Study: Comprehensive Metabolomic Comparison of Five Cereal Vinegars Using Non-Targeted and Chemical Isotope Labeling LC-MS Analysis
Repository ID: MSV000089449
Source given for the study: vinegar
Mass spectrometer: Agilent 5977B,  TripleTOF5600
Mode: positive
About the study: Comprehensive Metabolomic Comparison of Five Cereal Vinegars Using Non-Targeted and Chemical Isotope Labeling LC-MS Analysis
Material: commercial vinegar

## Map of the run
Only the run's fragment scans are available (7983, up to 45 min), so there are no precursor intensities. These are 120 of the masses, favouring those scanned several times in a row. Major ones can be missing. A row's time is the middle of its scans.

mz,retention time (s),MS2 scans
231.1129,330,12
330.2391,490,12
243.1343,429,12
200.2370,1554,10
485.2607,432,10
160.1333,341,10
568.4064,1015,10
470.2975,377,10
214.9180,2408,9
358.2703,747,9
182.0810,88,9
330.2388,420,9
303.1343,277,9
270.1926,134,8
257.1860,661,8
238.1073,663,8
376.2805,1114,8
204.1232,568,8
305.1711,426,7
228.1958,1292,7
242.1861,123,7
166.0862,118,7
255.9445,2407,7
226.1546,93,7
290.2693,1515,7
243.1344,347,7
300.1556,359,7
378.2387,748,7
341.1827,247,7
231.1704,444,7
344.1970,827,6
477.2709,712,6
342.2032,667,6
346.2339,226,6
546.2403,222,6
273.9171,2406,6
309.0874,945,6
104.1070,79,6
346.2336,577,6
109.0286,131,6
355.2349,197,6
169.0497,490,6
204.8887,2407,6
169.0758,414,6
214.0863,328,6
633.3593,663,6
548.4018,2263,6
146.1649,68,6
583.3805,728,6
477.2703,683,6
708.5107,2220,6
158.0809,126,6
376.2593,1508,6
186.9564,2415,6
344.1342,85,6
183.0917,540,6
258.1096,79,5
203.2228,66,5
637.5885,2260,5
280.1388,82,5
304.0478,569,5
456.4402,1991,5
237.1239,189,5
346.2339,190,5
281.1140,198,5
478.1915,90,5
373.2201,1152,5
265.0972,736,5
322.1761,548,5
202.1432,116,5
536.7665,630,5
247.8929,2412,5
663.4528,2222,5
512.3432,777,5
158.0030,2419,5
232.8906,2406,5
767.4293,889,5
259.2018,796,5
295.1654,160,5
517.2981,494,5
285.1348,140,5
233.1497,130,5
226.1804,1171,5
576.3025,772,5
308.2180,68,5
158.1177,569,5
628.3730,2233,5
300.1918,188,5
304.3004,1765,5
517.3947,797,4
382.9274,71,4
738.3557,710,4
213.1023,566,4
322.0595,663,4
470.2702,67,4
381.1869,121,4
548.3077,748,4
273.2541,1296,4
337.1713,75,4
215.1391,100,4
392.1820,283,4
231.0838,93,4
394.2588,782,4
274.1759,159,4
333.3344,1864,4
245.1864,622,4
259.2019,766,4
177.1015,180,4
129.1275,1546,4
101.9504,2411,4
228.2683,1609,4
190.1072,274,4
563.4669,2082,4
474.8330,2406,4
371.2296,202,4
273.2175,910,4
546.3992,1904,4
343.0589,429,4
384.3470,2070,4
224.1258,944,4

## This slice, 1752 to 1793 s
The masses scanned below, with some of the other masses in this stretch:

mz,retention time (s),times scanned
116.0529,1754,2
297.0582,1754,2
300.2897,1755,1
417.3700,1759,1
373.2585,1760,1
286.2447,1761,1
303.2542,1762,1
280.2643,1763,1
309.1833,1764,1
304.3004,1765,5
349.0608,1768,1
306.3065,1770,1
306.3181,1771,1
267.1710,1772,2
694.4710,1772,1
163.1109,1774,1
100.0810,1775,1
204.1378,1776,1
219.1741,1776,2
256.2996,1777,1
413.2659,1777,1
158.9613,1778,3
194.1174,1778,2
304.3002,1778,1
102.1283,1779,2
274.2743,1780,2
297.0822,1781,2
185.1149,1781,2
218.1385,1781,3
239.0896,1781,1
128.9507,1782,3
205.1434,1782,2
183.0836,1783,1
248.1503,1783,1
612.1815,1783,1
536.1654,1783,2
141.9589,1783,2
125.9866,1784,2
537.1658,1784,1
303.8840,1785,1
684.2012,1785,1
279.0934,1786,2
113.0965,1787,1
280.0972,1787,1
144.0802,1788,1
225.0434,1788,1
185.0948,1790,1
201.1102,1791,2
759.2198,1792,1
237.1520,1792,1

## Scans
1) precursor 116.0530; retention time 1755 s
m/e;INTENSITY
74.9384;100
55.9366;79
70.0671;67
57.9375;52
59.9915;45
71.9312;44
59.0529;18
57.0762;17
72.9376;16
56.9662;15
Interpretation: Tentative composition C5H10NS+. The call may need more than this one scan. Some main peaks are unassigned, so the spectrum may be mixed.

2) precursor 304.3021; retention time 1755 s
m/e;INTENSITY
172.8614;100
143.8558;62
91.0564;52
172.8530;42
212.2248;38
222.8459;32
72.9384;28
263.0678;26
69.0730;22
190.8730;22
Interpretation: The ion is C21H38N+. This scan alone may not settle the call. Some main peaks are unassigned, so the spectrum may be mixed.

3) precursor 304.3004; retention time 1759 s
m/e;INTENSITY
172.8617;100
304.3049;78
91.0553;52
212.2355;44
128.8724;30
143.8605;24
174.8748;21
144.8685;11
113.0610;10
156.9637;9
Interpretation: Tentative composition C21H38N+.

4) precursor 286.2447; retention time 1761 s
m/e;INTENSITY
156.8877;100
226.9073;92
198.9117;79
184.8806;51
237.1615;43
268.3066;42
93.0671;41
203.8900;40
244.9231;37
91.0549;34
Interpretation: No confident match or formula.

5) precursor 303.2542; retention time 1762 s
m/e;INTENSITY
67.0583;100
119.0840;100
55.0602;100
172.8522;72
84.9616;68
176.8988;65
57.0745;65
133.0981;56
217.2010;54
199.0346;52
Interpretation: Tentative composition C17H35O4+. This scan alone may not settle the call.

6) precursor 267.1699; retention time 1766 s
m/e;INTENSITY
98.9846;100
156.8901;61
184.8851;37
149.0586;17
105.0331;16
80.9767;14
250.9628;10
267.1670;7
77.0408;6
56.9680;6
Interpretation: The ion is C12H28O4P+. This scan alone may not settle the call. Some main peaks are unassigned, so the spectrum may be mixed.

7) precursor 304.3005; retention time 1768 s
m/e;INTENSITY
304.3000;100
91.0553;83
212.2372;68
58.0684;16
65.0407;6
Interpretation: [M]+ of C21H38N; a weak lead is Benzododecinium, CCCCCCCCCCCC[N+](C)(C)Cc1ccccc1 or something close to it. Likely class: Benzene and substituted derivatives.
Peaks: 91.0553: C7H7+; 212.2372: C14H30N+ (loss of C7H8); 304.3000: C21H38N+ (precursor)

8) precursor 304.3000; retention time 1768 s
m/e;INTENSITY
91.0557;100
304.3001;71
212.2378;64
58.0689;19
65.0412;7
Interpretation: The ion is C21H38N+. This scan alone may not settle the call.

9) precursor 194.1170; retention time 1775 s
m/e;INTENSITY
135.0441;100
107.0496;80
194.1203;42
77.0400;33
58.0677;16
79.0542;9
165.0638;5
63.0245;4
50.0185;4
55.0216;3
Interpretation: The ion is C11H16NO2+.
Peaks: 79.0542: C6H7+ (loss of C5H9NO2); 107.0496: C7H7O+ (loss of C4H9NO); 135.0441: C8H7O2+ (loss of C3H9N)
Candidates for C11H16NO2 [M]+, with the chance of each: (4-carboxyphenyl)methyl-trimethylazanium, C[N+](C)(C)Cc1ccc(C(=O)O)cc1: 12%; C[N+](C)(C)CC(=O)c1ccc(O)cc1 (in silico): 5%; other: 83%

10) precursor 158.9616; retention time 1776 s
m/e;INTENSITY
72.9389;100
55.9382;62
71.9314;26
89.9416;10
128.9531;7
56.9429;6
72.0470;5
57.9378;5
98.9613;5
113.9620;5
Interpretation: Reads as salt cluster ion.

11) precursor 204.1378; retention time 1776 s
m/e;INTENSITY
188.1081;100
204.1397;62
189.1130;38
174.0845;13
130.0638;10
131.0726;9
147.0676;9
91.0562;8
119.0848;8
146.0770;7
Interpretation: The ion is C13H18NO+. Another ion of the same compound would help confirm this.
Peaks: 119.0848: C9H11+ (loss of C4H7NO); 188.1081: C12H14NO+ (loss of CH4); 204.1397: C13H18NO+ (precursor)

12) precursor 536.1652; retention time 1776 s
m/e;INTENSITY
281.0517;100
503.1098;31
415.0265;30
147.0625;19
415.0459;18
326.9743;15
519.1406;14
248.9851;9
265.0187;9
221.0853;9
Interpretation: Reads as siloxane background ion.

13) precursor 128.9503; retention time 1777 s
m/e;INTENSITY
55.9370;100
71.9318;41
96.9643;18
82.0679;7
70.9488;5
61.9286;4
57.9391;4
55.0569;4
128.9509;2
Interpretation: Reads as inorganic or metal-containing ion.

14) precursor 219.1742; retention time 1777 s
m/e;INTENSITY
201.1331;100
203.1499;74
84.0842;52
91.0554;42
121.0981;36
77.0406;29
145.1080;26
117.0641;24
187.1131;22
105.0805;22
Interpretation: Low-mass fragments fit 91.0554 C7H7+. Often a marker: 91.0554 (benzyl or tropylium); isomers are possible.

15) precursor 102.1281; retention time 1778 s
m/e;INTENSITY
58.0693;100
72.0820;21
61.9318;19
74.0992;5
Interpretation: The ion is C6H16N+. This scan alone may not settle the call. Some main peaks are unassigned, so the spectrum may be mixed.

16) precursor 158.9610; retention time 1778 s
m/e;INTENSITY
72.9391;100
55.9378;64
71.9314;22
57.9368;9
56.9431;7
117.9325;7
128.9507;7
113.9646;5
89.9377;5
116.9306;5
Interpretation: Reads as inorganic or metal-containing ion.

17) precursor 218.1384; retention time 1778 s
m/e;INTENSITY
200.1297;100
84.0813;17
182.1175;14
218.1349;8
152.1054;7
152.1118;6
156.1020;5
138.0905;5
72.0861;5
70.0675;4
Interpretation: The ion is C10H20NO4+.
Peaks: 84.0813: C5H10N+ (loss of C5H10O4); 138.0905: C8H12NO+; 156.1020: C8H14NO2+ (loss of C2H6O2); 182.1175: C10H16NO2+ (loss of 2 H2O); 200.1297: C10H18NO3+ (loss of H2O)

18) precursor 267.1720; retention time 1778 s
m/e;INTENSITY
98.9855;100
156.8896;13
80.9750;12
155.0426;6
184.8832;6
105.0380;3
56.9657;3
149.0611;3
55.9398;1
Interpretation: Likely formula C12H27O4P ([M+H]+, ion C12H28O4P+). Likely class: Organic phosphoric acids and derivatives. This scan alone may not settle the call.
Peaks: 98.9855: H4O4P+ (loss of C12H24)
Candidates for C12H27O4P [M+H]+, with the chance of each: Tributyl phosphate, CCCCOP(=O)(OCCCC)OCCCC: 35%; Triisobutyl phosphate, CC(C)COP(=O)(OCC(C)C)OCC(C)C: 8%; other: 57%

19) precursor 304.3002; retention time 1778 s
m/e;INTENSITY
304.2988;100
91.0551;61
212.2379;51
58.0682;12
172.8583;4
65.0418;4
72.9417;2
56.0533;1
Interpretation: [M]+ of C21H38N; a weak lead is Benzododecinium, CCCCCCCCCCCC[N+](C)(C)Cc1ccccc1 or something close to it. Likely class: Benzene and substituted derivatives.
Peaks: 91.0551: C7H7+; 212.2379: C14H30N+ (loss of C7H8); 304.2988: C21H38N+ (precursor)

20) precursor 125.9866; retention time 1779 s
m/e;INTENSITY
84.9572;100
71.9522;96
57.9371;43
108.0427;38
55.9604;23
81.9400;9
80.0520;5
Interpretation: Reads as inorganic or metal-containing ion.

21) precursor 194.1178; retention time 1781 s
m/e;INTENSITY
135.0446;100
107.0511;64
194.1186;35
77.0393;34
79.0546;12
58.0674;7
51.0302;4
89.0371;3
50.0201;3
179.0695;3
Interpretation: The ion is C11H16NO2+.
Peaks: 77.0393: C6H5+ (loss of C5H11NO2); 79.0546: C6H7+ (loss of C5H9NO2); 135.0446: C8H7O2+ (loss of C3H9N); 194.1186: C11H16NO2+ (precursor)

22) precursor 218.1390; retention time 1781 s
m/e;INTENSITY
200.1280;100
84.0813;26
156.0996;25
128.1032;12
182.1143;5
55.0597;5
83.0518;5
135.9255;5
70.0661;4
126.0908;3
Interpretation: Tentative composition C10H20NO4+. The call may need more than this one scan.
Peaks: 70.0661: C4H8N+ (loss of C6H12O4); 84.0813: C5H10N+ (loss of C5H10O4); 200.1280: C10H18NO3+ (loss of H2O)

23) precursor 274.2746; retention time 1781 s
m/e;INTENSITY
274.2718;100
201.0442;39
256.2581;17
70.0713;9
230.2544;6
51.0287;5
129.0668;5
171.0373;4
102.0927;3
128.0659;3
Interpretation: Low-mass fragments fit 102.0927 C5H12NO+.

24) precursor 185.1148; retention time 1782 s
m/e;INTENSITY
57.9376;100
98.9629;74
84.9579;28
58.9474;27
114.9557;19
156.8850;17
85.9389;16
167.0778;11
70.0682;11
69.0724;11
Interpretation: Reads as inorganic or metal-containing ion.

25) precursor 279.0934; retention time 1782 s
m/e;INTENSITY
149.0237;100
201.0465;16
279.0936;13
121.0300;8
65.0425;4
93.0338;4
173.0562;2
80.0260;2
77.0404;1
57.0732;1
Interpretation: The ion is C18H16OP+. Some main peaks are unassigned, so the spectrum may be mixed.

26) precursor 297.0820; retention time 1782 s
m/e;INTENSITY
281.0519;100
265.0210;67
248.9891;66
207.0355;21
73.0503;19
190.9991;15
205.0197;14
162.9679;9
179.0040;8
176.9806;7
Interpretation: Reads as siloxane background ion.

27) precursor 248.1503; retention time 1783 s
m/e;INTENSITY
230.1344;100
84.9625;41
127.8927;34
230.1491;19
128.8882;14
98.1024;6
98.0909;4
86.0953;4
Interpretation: Tentative composition C11H22NO5+. The call may need more than this one scan. Some main peaks are unassigned, so the spectrum may be mixed.

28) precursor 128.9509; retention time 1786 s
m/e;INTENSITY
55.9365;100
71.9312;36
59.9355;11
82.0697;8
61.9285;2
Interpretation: Tentative composition C2H3Cl2O2+. Some main peaks are unassigned, so the spectrum may be mixed.

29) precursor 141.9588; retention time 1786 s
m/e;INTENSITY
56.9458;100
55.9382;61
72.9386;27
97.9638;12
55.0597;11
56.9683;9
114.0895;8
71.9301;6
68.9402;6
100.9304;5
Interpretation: Reads as inorganic or metal-containing ion.

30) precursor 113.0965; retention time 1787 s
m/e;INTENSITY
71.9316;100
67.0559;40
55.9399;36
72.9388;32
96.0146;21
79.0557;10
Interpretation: Reads as inorganic or metal-containing ion.

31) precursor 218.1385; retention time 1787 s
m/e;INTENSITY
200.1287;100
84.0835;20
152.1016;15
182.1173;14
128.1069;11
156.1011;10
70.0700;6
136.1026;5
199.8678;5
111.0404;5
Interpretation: The ion is C10H20NO4+.
Peaks: 128.1069: C7H14NO+ (loss of C3H6O3); 156.1011: C8H14NO2+ (loss of C2H6O2); 182.1173: C10H16NO2+ (loss of 2 H2O); 200.1287: C10H18NO3+ (loss of H2O)

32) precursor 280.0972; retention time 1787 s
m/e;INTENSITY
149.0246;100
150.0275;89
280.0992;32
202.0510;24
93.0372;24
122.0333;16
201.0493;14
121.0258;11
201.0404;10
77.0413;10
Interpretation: Tentative composition C18H16OP+. What was isolated is the M+1 isotope of that ion.

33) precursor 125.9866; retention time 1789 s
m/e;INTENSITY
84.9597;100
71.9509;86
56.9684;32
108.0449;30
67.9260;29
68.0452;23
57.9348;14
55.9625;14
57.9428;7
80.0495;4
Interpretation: Reads as inorganic or metal-containing ion.

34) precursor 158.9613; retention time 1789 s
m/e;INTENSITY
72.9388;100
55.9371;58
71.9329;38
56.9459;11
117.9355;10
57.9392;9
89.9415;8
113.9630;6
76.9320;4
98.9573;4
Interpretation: Reads as salt cluster ion.

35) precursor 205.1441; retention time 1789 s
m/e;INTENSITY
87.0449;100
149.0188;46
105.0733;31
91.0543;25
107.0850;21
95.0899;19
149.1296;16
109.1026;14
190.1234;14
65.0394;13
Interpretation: Tentative composition C10H21O4+.

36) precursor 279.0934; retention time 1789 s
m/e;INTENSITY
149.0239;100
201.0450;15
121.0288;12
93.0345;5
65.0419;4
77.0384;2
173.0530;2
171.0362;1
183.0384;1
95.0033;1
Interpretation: The ion is C18H16OP+. Some main peaks are unassigned, so the spectrum may be mixed.

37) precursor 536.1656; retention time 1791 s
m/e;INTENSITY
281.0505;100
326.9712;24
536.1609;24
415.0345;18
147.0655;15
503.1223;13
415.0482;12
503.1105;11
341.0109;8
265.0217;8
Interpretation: Reads as siloxane background ion.

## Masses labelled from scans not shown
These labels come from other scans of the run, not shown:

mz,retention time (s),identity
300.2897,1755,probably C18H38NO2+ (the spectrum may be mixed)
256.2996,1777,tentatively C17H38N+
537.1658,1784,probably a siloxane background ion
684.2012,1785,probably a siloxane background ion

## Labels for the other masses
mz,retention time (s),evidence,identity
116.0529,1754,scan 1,tentatively C5H10NS+ (the spectrum may be mixed)
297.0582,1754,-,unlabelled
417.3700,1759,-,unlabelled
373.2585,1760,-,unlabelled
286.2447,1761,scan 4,unlabelled
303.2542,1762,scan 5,tentatively C17H35O4+
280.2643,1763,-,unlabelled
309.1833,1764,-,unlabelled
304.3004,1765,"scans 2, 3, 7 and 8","tentatively Benzododecinium or an isomer, C21H38N [M]+, usually a lab contaminant"
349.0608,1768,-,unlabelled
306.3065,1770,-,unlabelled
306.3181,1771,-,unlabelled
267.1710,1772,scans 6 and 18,probably C12H27O4P [M+H]+
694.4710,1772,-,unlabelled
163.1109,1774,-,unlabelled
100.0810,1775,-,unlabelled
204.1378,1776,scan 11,probably C13H18NO+
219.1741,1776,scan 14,unlabelled
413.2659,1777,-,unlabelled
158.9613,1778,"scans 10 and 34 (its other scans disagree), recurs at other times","probably a salt cluster ion (perhaps background, or a peak's tail)"
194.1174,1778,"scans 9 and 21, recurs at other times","C11H16NO2+ (perhaps background, or a peak's tail)"
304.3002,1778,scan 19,"tentatively Benzododecinium or an isomer, C21H38N [M]+, usually a lab contaminant"
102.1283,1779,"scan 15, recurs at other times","probably C6H16N+ (the spectrum may be mixed) (perhaps background, or a peak's tail)"
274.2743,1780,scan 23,unlabelled
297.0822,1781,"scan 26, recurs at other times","probably a siloxane background ion (perhaps background, or a peak's tail)"
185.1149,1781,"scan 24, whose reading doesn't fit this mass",unlabelled
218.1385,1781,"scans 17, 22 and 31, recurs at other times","C10H20NO4+ (perhaps background, or a peak's tail)"
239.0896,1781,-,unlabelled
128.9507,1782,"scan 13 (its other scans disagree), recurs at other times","probably an inorganic or metal-containing ion (perhaps background, or a peak's tail)"
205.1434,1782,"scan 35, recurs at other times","tentatively C10H21O4+ (perhaps background, or a peak's tail)"
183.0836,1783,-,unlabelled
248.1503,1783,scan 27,tentatively C11H22NO5+ (the spectrum may be mixed)
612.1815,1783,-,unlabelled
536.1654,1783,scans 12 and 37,probably a siloxane background ion
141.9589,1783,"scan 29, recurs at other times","probably an inorganic or metal-containing ion (perhaps background, or a peak's tail)"
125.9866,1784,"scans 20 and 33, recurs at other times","probably an inorganic or metal-containing ion (perhaps background, or a peak's tail)"
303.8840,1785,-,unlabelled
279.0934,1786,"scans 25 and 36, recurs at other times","probably C18H16OP+ (the spectrum may be mixed) (perhaps background, or a peak's tail)"
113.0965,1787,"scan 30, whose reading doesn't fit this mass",unlabelled
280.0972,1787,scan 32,perhaps an isotope peak of C18H16OP+
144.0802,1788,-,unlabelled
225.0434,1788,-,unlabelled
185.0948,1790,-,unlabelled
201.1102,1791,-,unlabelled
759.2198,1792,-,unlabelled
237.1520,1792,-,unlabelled